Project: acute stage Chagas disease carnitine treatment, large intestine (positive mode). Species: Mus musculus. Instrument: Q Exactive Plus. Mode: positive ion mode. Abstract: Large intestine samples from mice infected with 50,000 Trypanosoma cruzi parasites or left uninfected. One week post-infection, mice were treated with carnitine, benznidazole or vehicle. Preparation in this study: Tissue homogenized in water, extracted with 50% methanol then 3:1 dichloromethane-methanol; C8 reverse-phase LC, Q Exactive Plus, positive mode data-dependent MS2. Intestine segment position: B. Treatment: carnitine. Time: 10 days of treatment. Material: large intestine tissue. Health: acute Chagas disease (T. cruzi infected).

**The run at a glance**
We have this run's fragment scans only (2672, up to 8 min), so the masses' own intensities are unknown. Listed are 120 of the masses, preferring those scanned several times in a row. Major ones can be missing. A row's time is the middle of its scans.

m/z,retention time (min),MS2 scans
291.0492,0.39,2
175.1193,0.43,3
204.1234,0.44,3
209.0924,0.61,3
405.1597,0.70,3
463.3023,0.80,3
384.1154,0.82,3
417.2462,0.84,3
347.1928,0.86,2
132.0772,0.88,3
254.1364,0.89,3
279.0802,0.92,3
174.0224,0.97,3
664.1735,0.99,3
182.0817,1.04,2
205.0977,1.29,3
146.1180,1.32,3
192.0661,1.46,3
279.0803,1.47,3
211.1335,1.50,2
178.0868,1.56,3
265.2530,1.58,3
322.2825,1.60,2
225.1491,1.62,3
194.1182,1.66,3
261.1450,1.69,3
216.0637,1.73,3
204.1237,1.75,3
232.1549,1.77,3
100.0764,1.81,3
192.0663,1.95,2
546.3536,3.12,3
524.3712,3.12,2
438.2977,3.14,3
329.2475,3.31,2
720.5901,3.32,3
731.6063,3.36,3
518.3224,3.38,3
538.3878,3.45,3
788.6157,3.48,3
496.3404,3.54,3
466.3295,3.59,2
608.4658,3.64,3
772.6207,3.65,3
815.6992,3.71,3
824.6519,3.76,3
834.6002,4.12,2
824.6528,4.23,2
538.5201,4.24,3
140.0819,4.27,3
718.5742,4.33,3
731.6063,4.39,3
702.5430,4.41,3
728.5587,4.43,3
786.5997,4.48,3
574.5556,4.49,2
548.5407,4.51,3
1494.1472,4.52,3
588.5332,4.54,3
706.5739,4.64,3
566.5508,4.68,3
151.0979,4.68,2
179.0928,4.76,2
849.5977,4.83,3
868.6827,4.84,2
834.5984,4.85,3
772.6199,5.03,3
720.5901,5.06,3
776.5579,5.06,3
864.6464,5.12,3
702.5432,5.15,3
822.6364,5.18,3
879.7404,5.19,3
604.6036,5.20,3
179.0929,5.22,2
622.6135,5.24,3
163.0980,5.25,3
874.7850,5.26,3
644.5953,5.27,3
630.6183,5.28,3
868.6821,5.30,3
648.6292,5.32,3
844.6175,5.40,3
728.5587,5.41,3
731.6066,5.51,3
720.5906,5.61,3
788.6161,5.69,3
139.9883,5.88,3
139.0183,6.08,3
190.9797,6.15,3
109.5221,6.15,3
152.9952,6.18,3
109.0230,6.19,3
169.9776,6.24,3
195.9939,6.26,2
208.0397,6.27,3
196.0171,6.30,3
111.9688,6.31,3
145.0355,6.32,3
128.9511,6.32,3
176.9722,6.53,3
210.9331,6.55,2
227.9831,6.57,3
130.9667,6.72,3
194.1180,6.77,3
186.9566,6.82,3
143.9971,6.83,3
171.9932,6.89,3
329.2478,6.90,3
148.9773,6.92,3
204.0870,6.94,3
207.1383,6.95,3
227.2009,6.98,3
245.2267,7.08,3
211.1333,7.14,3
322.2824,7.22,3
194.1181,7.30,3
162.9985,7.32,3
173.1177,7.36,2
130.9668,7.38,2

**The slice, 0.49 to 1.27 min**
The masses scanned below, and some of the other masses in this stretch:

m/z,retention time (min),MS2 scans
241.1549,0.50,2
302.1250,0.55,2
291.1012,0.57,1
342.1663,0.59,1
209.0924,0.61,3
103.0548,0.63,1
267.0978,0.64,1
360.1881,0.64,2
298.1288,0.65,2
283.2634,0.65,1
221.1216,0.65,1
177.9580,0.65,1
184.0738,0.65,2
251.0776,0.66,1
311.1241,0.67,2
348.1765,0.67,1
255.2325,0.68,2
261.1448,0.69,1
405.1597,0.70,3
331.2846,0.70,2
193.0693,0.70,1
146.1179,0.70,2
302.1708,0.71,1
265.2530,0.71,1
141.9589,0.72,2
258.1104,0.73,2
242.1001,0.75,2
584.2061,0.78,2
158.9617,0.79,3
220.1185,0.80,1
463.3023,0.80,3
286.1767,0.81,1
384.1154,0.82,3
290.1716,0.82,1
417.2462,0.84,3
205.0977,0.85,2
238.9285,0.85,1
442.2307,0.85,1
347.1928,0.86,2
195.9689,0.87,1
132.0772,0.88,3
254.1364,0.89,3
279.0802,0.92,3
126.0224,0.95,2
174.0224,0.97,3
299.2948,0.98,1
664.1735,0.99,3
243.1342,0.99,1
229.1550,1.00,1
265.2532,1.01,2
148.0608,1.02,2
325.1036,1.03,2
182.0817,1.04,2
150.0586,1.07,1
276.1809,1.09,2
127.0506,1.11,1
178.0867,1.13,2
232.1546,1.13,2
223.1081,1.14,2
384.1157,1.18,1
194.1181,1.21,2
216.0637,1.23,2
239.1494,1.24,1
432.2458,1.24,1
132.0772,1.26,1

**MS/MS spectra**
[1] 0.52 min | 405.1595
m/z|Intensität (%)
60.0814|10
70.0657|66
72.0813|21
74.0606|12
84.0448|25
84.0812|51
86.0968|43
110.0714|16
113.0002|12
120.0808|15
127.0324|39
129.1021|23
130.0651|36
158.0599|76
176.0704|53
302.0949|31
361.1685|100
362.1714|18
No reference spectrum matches. Ranked ion formulas (unconfirmed): C19H25N4O4S+, score 0.50. If right, neutral C19H24N4O4S, [M+H]+. If C19H25N4O4S+: fragment formulas: 361.1685 C18H25N4O2S+, 176.0704 C10H10NO2+, 158.0599 C10H8NO+, 130.0651 C9H8N+, 129.1021 C6H13N2O+, 127.0324 C5H7N2S+, 120.0808 C8H10N+, 110.0714 C5H8N3+, 86.0968 C5H12N+, 84.0812 C5H10N+, 84.0448 C4H6NO+, 74.0606 C3H8NO+, 72.0813 C4H10N+, 70.0657 C4H8N+, 60.0814 C3H10N+.

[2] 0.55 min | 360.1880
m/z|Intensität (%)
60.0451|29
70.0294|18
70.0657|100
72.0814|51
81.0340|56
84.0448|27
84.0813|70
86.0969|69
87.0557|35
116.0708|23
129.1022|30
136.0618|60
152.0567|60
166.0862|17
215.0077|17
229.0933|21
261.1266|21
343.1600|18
Likely formula C14H25N5O6 ([M+H]+, ion C14H26N5O6+). Confidence 0.94.
Candidates for C14H25N5O6 [M+H]+, with the chance of each: 16% Asn-Asn-Ile, CCC(C)C(NC(=O)C(CC(N)=O)NC(=O)C(N)CC(N)=O)C(=O)O | 5% Asn-Asn-Leu, CC(C)CC(NC(=O)C(CC(N)=O)NC(=O)C(N)CC(N)=O)C(=O)O | 79% something else
Annotated peaks: 60.0451 C2H6NO+ | 70.0294 C3H4NO+ | 70.0657 C4H8N+ | 72.0814 C4H10N+ | 81.0340 C5H5O+ | 84.0448 C4H6NO+ | 84.0813 C5H10N+ | 86.0969 C5H12N+ | 87.0557 C3H7N2O+ | 116.0708 C5H10NO2+ | 129.1022 C6H13N2O+ | 136.0618 C5H6N5+ | 166.0862 C9H12NO2+ (loss of C5H14N4O4) | 229.0933 C8H13N4O4+ (loss of C6H13NO2)

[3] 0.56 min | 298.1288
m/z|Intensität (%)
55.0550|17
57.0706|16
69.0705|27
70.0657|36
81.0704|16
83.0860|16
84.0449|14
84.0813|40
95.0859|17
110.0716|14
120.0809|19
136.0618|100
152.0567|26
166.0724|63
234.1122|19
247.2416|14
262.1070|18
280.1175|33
Composition C14H20NO6+; not identified further. This scan alone may not settle the call. Confidence 0.91.
Annotated peaks: 55.0550 C4H7+ | 57.0706 C4H9+ | 69.0705 C5H9+ | 70.0657 C4H8N+ | 81.0704 C6H9+ | 83.0860 C6H11+ | 84.0449 C4H6NO+ | 84.0813 C5H10N+ | 95.0859 C7H11+ | 120.0809 C8H10N+ (loss of C6H10O6) | 152.0567 C4H10NO5+ (loss of C10H10O) | 166.0724 C5H12NO5+ (loss of C9H8O) | 234.1122 C13H16NO3+ (loss of CH2O2 + H2O) | 262.1070 C14H16NO4+ (loss of 2 H2O) | 280.1175 C14H18NO5+ (loss of H2O)

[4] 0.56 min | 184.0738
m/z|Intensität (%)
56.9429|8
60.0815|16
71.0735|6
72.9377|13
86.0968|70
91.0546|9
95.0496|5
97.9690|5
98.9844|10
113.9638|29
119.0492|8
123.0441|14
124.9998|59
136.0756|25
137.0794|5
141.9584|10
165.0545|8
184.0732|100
Composition C7H15KNO2+; not identified further. Another ion of the same compound would help confirm this. Confidence 0.98.
Annotated peaks: 60.0815 C3H10N+ (loss of C4H5KO2) | 86.0968 C5H12N+ (loss of C2H3KO2) | 91.0546 C7H7+ | 95.0496 C6H7O+ | 98.9844 C2H4KO2+ (loss of C5H11N) | 124.9998 C4H6KO2+ (loss of C3H9N) | 184.0732 C7H15KNO2+ (precursor)

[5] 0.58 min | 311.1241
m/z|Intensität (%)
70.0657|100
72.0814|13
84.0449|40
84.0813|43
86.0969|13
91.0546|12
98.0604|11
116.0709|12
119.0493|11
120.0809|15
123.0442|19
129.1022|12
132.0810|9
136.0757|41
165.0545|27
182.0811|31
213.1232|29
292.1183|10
Likely formula C14H18N2O6 ([M+H]+, ion C14H19N2O6+). Confidence 0.72.
Candidates for C14H18N2O6 [M+H]+, with the chance of each: 25% Glutamyltyrosine, NC(CCC(=O)NC(Cc1ccc(O)cc1)C(=O)O)C(=O)O | 6% alpha-Glutamyl-Tyrosine, NC(CCC(=O)O)C(=O)NC(Cc1ccc(O)cc1)C(=O)O | 69% something else
Annotated peaks: 70.0657 C4H8N+ | 72.0814 C4H10N+ | 84.0449 C4H6NO+ | 84.0813 C5H10N+ | 86.0969 C5H12N+ | 91.0546 C7H7+ | 98.0604 C5H8NO+ | 116.0709 C5H10NO2+ (loss of C9H9NO4) | 119.0493 C8H7O+ (loss of C6H12N2O5) | 120.0809 C8H10N+ (loss of C6H9NO6) | 123.0442 C7H7O2+ (loss of C7H12N2O4) | 129.1022 C6H13N2O+ (loss of C8H6O5) | 132.0810 C9H10N+ (loss of C5H9NO6) | 136.0757 C8H10NO+ (loss of C6H9NO5) | 165.0545 C9H9O3+ (loss of C5H10N2O3) | 182.0811 C9H12NO3+ (loss of C5H7NO3) | 213.1232 C10H17N2O3+ (loss of C4H2O3)

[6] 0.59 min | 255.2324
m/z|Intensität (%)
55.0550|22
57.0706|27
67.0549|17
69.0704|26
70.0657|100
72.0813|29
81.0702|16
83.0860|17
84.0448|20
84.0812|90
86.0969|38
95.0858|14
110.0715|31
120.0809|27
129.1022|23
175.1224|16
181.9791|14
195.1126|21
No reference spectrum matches. No confident formula. Small ions: 95.0858 C7H11+, 83.0860 C6H11+, 81.0702 C6H9+, 69.0704 C5H9+, 67.0549 C5H7+, 57.0706 C4H9+, 55.0550 C4H7+.

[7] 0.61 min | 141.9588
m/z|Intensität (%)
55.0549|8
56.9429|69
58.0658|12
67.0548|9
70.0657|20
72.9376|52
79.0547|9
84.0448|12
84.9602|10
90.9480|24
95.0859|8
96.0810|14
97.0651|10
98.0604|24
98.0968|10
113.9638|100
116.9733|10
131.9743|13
Probably not a sample metabolite as such: iron adduct ion, FeC3H4NO2+. Confidence 0.97.

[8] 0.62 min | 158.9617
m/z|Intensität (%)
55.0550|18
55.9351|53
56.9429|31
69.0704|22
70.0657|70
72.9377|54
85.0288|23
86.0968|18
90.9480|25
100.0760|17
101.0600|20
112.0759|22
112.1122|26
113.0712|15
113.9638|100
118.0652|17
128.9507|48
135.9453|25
Likely salt cluster ion. Confidence 0.95.

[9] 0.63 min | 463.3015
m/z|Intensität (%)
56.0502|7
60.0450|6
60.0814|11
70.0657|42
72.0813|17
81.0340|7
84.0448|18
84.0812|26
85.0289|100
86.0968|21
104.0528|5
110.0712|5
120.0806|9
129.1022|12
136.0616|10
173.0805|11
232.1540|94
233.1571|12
A weak lead: CAR 4:0, C11H21NO4, [2M+H]+. Another ion of the same compound would help confirm this. Confidence 0.57.
Annotated peaks: 56.0502 C3H6N+ | 60.0450 C2H6NO+ | 60.0814 C3H10N+ | 70.0657 C4H8N+ | 72.0813 C4H10N+ | 81.0340 C5H5O+ | 84.0448 C4H6NO+ | 84.0812 C5H10N+ | 85.0289 C4H5O2+ | 86.0968 C5H12N+ | 120.0806 C8H10N+ | 129.1022 C6H13N2O+ | 136.0616 C4H10NO4+ | 173.0805 C8H13O4+ | 232.1540 C11H22NO4+

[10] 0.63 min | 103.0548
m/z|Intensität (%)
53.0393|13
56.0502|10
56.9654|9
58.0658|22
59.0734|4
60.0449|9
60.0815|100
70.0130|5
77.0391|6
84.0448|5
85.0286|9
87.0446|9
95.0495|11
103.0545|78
Ion formula probably C8H7+. The call may need more than this one scan. Some main peaks are unassigned, so the spectrum may be mixed.

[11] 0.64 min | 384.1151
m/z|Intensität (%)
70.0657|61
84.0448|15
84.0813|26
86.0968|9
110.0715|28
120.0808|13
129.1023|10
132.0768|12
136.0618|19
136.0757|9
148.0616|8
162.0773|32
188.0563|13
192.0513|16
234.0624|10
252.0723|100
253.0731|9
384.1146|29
Likely S-N6-succinyladenosine, O=C(O)CC(Nc1ncnc2c1ncn2C1OC(CO)C(O)C1O)C(=O)O (C14H17N5O8, [M+H]+). Confidence 0.85.
Candidates for C14H17N5O8 [M+H]+, with the chance of each: 85% S-N6-succinyladenosine, O=C(O)CC(Nc1ncnc2c1ncn2C1OC(CO)C(O)C1O)C(=O)O | 15% something else
Annotated peaks: 70.0657 C4H8N+ | 84.0448 C4H6NO+ | 84.0813 C5H10N+ | 86.0968 C5H12N+ | 110.0715 C5H8N3+ | 120.0808 C8H10N+ | 129.1023 C6H13N2O+ | 132.0768 C4H10N3O2+ | 136.0757 C8H10NO+ | 384.1146 C14H18N5O8+ (precursor)

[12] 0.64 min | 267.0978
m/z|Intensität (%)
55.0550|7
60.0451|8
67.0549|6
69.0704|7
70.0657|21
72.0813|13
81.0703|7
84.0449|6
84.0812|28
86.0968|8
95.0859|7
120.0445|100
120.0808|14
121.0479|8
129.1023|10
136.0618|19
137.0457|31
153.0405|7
Likely Aminobenzoyl-glutamate, Nc1ccc(C(=O)NC(CCC(=O)O)C(=O)O)cc1 (C12H14N2O5, [M+H]+). Confidence 0.73. Likely class: Carboxylic acids and derivatives.
Candidates for C12H14N2O5 [M+H]+, with the chance of each: 73% Aminobenzoyl-glutamate, Nc1ccc(C(=O)NC(CCC(=O)O)C(=O)O)cc1 | 27% something else
Annotated peaks: 55.0550 C4H7+ | 60.0451 C2H6NO+ | 67.0549 C5H7+ | 69.0704 C5H9+ (loss of C7H6N2O5) | 70.0657 C4H8N+ (loss of C8H7NO5) | 72.0813 C4H10N+ (loss of C8H5NO5) | 81.0703 C6H9+ (loss of C6H6N2O5) | 84.0449 C4H6NO+ (loss of C8H9NO4) | 84.0812 C5H10N+ (loss of C7H5NO5) | 95.0859 C7H11+ (loss of C5H4N2O5) | 120.0445 C7H6NO+ (piece *C(=O)c1ccc(N)cc1) | 120.0808 C8H10N+ (loss of C4H5NO5) | 136.0618 C4H10NO4+ (loss of C8H5NO) | 137.0457 C4H9O5+ (loss of C8H6N2)

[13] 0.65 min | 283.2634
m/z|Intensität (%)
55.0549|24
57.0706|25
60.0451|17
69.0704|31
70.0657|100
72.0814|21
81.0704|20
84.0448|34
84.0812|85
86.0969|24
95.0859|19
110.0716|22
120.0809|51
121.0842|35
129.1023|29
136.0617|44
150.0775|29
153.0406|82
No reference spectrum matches. No confident formula. Small ions: 95.0859 C7H11+, 81.0704 C6H9+, 72.0814 C4H10N+, 70.0657 C4H8N+, 69.0704 C5H9+, 60.0451 C2H6NO+, 57.0706 C4H9+, 55.0549 C4H7+. Often a marker: 70.0657 (proline immonium); isomers are possible.

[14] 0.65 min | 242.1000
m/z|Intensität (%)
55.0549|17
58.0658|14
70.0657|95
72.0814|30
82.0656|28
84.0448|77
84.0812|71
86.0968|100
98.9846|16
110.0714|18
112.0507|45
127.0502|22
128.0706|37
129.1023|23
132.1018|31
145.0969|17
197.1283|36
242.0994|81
Likely formula C9H17NO5 ([M+Na]+, ion C9H17NNaO5+). Confidence 0.81.
Candidates for C9H17NO5 [M+Na]+, with the chance of each: 12% pantothenic acid, CC(C)(CO)C(O)C(=O)NCCC(=O)O | 5% 3-[(2,4-dihydroxy-4-methylpentanoyl)amino]propanoic acid, CC(C)(O)CC(O)C(=O)NCCC(=O)O | 83% something else
Annotated peaks: 55.0549 C4H7+ (loss of C5H10NNaO5) | 58.0658 C3H8N+ (loss of C6H9NaO5) | 70.0657 C4H8N+ (loss of C5H9NaO5) | 72.0814 C4H10N+ (loss of C5H7NaO5) | 82.0656 C5H8N+ (loss of C4H9NaO5) | 84.0448 C4H6NO+ (loss of C5H11NaO4) | 84.0812 C5H10N+ (loss of C4H7NaO5) | 86.0968 C5H12N+ (loss of C4H5NaO5) | 128.0706 C6H10NO2+ (loss of C3H7NaO3) | 132.1018 C6H14NO2+ (loss of C3H3NaO3) | 242.0994 C9H17NNaO5+ (precursor)

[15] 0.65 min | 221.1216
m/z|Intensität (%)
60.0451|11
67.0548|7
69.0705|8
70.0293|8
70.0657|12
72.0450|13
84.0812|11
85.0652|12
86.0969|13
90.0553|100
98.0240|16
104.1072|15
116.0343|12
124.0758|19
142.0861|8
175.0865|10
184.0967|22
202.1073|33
Likely pantothenic acid, CC(C)(CO)C(O)C(=O)NCCC(=O)O (C9H17NO5, [M+H]+). The selected precursor is its M+1 isotope peak. Confidence 0.74.

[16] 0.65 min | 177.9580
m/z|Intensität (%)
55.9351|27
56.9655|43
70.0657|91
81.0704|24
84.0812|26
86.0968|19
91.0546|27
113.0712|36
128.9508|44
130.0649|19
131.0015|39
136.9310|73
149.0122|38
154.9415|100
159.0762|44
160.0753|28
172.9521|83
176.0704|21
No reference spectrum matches. No confident formula.

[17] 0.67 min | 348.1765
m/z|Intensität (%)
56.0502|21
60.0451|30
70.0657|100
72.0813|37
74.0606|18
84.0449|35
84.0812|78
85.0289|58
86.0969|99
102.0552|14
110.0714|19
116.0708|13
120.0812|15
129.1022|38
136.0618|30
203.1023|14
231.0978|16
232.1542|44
Tentatively Ser-Leu-Glu, CC(C)CC(NC(=O)C(N)CO)C(=O)NC(CCC(=O)O)C(=O)O or a related isomer (C14H25N3O7, [M+H]+). Confidence 0.51.
Annotated peaks: 56.0502 C3H6N+ | 60.0451 C2H6NO+ | 70.0657 C4H8N+ | 72.0813 C4H10N+ | 74.0606 C3H8NO+ | 84.0449 C4H6NO+ | 84.0812 C5H10N+ | 85.0289 C4H5O2+ | 86.0969 C5H12N+ | 102.0552 C4H8NO2+ | 110.0714 C5H8N3+ | 116.0708 C5H10NO2+ | 120.0812 C8H10N+ | 129.1022 C6H13N2O+ | 203.1023 C8H15N2O4+ (loss of C6H11NO3) | 231.0978 C9H15N2O5+ (loss of C5H11NO2) | 232.1542 C11H22NO4+ (loss of C3H4N2O3)

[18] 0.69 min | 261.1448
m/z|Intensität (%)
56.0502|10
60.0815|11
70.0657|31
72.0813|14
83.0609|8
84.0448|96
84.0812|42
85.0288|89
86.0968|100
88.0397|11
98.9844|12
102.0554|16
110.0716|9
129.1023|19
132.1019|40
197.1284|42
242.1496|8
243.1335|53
Likely formula C11H20N2O5 ([M+H]+, ion C11H21N2O5+). Confidence 0.96. Likely class: Carboxylic acids and derivatives.
Candidates for C11H20N2O5 [M+H]+, with the chance of each: 10% Glu-Leu, CC(C)CC(NC(=O)C(N)CCC(=O)O)C(=O)O | 9% glutamylisoleucine, CCC(C)C(NC(=O)C(N)CCC(=O)O)C(=O)O | 81% something else
Annotated peaks: 56.0502 C3H6N+ | 60.0815 C3H10N+ | 70.0657 C4H8N+ (loss of C7H13NO5) | 72.0813 C4H10N+ (loss of C7H11NO5) | 83.0609 C4H7N2+ (loss of C7H14O5) | 84.0448 C4H6NO+ (loss of C7H15NO4) | 84.0812 C5H10N+ (loss of C6H11NO5) | 85.0288 C4H5O2+ (loss of C7H16N2O3) | 86.0968 C5H12N+ (loss of C6H9NO5) | 88.0397 C3H6NO2+ (loss of C8H15NO3) | 102.0554 C4H8NO2+ (loss of C7H13NO3) | 129.1023 C6H13N2O+ (loss of C5H8O4) | 132.1019 C6H14NO2+ (loss of C5H7NO3) | 197.1284 C10H17N2O2+ (loss of CH2O2 + H2O) | 243.1335 C11H19N2O4+ (loss of H2O)

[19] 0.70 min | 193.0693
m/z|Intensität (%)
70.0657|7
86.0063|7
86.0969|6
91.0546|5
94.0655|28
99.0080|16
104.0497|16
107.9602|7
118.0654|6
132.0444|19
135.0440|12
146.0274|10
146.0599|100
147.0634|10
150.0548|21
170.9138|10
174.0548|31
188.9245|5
Composition C10H10NO3+; not identified further. The selected precursor is its M+1 isotope peak. Confidence 0.98.

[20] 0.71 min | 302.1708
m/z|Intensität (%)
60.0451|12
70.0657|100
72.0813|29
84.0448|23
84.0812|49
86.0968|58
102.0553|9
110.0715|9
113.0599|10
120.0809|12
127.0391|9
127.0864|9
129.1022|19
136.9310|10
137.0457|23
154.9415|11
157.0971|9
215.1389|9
Likely formula C13H23N3O5 ([M+H]+, ion C13H24N3O5+). Confidence 0.97. Likely class: Carboxylic acids and derivatives.
Candidates for C13H23N3O5 [M+H]+, with the chance of each: 15% Ser-Pro-Val, CC(C)C(NC(=O)C1CCCN1C(=O)C(N)CO)C(=O)O | 10% Ser-Val-Pro, CC(C)C(NC(=O)C(N)CO)C(=O)N1CCCC1C(=O)O | 7% Pro-Ser-Val, CC(C)C(NC(=O)C(CO)NC(=O)C1CCCN1)C(=O)O | 68% something else
Annotated peaks: 60.0451 C2H6NO+ | 70.0657 C4H8N+ | 72.0813 C4H10N+ | 84.0448 C4H6NO+ | 84.0812 C5H10N+ | 86.0968 C5H12N+ | 102.0553 C4H8NO2+ | 110.0715 C5H8N3+ (loss of C8H16O5) | 113.0599 C6H9O2+ (loss of C7H15N3O3) | 120.0809 C8H10N+ (loss of C5H14N2O5) | 127.0391 C6H7O3+ (loss of C7H17N3O2) | 127.0864 C6H11N2O+ (loss of C7H13NO4) | 129.1022 C6H13N2O+ (loss of C7H11NO4) | 137.0457 C4H9O5+ (loss of C9H15N3) | 157.0971 C7H13N2O2+ (loss of C6H11NO3) | 215.1389 C10H19N2O3+ (loss of C3H5NO2)

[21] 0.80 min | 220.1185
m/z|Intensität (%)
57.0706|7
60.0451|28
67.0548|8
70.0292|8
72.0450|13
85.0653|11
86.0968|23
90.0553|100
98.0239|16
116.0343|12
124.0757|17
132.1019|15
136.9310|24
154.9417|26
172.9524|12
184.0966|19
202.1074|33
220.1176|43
Comes out with scan 14, and the two masses fit one molecule, C9H17NO5, as [M+Na]+ there and [M+H]+ here. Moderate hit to pantothenic acid, CC(C)(CO)C(O)C(=O)NCCC(=O)O; C9H17NO5 as [M+H]+. The formula is firmer than the structure.
Annotated peaks: 57.0706 C4H9+ (loss of C5H9NO5) | 67.0548 C5H7+ (loss of C4H11NO5) | 70.0292 C3H4NO+ (loss of C6H14O4) | 72.0450 C3H6NO+ (loss of C6H12O4) | 85.0653 C5H9O+ (loss of C4H9NO4) | 86.0968 C5H12N+ (loss of C4H6O5) | 90.0553 C3H8NO2+ (loss of C6H10O3) | 98.0239 C4H4NO2+ | 116.0343 C4H6NO3+ (loss of C5H12O2) | 124.0757 C7H10NO+ | 184.0966 C9H14NO3+ (loss of 2 H2O) | 202.1074 C9H16NO4+ (loss of H2O) | 220.1176 C9H18NO5+ (precursor)

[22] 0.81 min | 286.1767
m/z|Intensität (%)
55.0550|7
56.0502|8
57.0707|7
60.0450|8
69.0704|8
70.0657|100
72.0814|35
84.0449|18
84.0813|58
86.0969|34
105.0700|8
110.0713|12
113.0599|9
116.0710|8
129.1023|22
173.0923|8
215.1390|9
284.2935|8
Likely formula C13H23N3O4 ([M+H]+, ion C13H24N3O4+). Confidence 0.98. Likely class: Carboxylic acids and derivatives.
Annotated peaks: 55.0550 C4H7+ | 56.0502 C3H6N+ | 57.0707 C4H9+ | 60.0450 C2H6NO+ | 69.0704 C5H9+ | 70.0657 C4H8N+ | 72.0814 C4H10N+ | 84.0449 C4H6NO+ | 84.0813 C5H10N+ | 86.0969 C5H12N+ | 105.0700 C8H9+ (loss of C5H15N3O4) | 110.0713 C5H8N3+ (loss of C8H16O4) | 113.0599 C6H9O2+ (loss of C7H15N3O2) | 116.0710 C5H10NO2+ (loss of C8H14N2O2) | 129.1023 C6H13N2O+ (loss of C7H11NO3) | 173.0923 C7H13N2O3+ (loss of C6H11NO) | 215.1390 C10H19N2O3+ (loss of C3H5NO)

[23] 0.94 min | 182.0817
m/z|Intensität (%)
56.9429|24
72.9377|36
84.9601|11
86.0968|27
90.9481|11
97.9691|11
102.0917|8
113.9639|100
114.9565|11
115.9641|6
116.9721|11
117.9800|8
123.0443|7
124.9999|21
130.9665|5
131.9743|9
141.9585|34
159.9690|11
Ion formula probably C9H12NO3+. Some main peaks are unassigned, so the spectrum may be mixed.

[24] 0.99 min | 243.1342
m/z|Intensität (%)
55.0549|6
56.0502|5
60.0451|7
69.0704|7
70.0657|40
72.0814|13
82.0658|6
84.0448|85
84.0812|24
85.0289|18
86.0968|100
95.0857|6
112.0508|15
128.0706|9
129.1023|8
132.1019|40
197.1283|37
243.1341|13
Composition C11H19N2O4+; not identified further. Confidence 1.00. Likely class: Carboxylic acids and derivatives.
Annotated peaks: 55.0549 C4H7+ (loss of C7H12N2O4) | 56.0502 C3H6N+ (loss of C8H13NO4) | 60.0451 C2H6NO+ (loss of C9H13NO3) | 69.0704 C5H9+ (loss of C6H10N2O4) | 70.0657 C4H8N+ (loss of C7H11NO4) | 72.0814 C4H10N+ (loss of C7H9NO4) | 82.0658 C5H8N+ (loss of C6H11NO4) | 84.0448 C4H6NO+ (loss of C7H13NO3) | 84.0812 C5H10N+ (loss of C6H9NO4) | 85.0289 C4H5O2+ (loss of C7H14N2O2) | 86.0968 C5H12N+ (loss of C6H7NO4) | 95.0857 C7H11+ (loss of C4H8N2O4) | 128.0706 C6H10NO2+ (loss of C5H9NO2) | 129.1023 C6H13N2O+ (loss of C5H6O3) | 132.1019 C6H14NO2+ (loss of C5H5NO2) | 197.1283 C10H17N2O2+ (loss of CH2O2) | 243.1341 C11H19N2O4+ (precursor)

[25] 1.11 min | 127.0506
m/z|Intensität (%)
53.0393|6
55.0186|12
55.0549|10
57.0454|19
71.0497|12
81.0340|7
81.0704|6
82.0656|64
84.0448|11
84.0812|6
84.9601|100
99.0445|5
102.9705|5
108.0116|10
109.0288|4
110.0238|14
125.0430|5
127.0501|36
Likely formula C5H6N2O2 ([M+H]+, ion C5H7N2O2+).

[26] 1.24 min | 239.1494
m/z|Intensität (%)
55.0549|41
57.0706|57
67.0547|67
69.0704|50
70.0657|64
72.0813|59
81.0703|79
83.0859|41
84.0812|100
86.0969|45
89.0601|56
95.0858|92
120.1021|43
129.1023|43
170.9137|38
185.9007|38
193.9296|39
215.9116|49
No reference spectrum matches. No confident formula. Small ions: 120.1021 C5H14NO2+, 89.0601 C4H9O2+, 86.0969 C5H12N+, 84.0812 C5H10N+, 72.0813 C4H10N+, 70.0657 C4H8N+, 57.0706 C4H9+. Often a marker: 89.0601 (polyethylene glycol unit), 86.0969 (leucine or isoleucine immonium), 84.0812 (lysine or pipecolate immonium); isomers are possible.

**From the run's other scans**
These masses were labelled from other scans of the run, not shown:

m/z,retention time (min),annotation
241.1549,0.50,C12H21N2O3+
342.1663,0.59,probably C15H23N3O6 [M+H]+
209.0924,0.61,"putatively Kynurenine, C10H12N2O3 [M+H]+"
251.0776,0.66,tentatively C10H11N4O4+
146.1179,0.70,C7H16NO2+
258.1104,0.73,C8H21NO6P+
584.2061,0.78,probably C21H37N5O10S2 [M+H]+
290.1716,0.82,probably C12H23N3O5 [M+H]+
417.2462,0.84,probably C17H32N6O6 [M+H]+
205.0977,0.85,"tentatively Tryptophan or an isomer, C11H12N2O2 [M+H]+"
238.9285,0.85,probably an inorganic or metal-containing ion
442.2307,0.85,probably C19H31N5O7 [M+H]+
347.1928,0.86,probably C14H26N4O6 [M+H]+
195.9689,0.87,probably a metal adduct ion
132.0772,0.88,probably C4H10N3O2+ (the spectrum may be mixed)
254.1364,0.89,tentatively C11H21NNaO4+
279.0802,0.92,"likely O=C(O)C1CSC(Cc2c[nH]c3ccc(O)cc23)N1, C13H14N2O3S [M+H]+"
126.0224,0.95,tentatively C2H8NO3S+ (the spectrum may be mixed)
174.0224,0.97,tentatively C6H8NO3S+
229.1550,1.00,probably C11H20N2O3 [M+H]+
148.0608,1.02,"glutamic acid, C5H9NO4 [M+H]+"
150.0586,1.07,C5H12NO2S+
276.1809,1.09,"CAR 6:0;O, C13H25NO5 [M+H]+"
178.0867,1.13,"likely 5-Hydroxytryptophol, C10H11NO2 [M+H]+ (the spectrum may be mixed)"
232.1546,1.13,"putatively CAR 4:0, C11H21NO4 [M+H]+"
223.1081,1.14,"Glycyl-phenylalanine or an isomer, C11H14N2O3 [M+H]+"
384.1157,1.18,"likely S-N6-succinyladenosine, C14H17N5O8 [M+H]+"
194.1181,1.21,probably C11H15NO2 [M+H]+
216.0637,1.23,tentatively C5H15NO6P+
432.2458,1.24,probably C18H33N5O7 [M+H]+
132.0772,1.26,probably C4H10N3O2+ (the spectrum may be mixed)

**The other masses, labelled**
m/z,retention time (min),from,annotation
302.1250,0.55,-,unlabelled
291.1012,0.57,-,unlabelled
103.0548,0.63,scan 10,tentatively C8H7+ (the spectrum may be mixed)
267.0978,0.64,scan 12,"likely Aminobenzoyl-glutamate, C12H14N2O5 [M+H]+"
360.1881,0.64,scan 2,probably C14H25N5O6 [M+H]+
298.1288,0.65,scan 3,probably C14H20NO6+
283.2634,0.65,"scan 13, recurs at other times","unlabelled (perhaps background, or a peak's tail)"
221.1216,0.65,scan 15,perhaps an isotope peak of C9H18NO5+
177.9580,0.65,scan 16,unlabelled
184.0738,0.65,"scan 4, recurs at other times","probably C7H15KNO2+ (perhaps background, or a peak's tail)"
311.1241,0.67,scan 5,probably C14H18N2O6 [M+H]+
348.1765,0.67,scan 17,"tentatively Ser-Leu-Glu or an isomer, C14H25N3O7 [M+H]+"
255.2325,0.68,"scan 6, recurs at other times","unlabelled (perhaps background, or a peak's tail)"
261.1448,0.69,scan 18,probably C11H20N2O5 [M+H]+
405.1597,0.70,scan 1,unlabelled
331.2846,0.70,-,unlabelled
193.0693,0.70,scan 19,perhaps an isotope peak of C10H10NO3+
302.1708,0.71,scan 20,probably C13H23N3O5 [M+H]+
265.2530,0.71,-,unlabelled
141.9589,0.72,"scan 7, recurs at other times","probably an iron adduct ion (perhaps background, or a peak's tail)"
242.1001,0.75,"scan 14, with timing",probably [M+Na]+ of the molecule that gives 220.1185 (tentatively pantothenic acid or an isomer)
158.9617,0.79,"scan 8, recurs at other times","probably a salt cluster ion (perhaps background, or a peak's tail)"
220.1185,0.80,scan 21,"tentatively pantothenic acid or an isomer, C9H17NO5 [M+H]+"
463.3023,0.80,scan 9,"tentatively CAR 4:0, C11H21NO4 [2M+H]+"
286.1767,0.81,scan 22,probably C13H23N3O4 [M+H]+
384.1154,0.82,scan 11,"likely S-N6-succinyladenosine, C14H17N5O8 [M+H]+"
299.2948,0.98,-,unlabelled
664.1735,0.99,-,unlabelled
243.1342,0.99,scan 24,C11H19N2O4+
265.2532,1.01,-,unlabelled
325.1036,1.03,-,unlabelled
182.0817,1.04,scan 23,tentatively C9H12NO3+ (the spectrum may be mixed)
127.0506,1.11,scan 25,probably C5H6N2O2 [M+H]+
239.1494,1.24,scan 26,unlabelled

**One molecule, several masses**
- At 0.80 min, 2 masses probably come from one molecule, tentatively pantothenic acid or an isomer (C9H17NO5): 220.1185 [M+H]+ and 242.1001 [M+Na]+.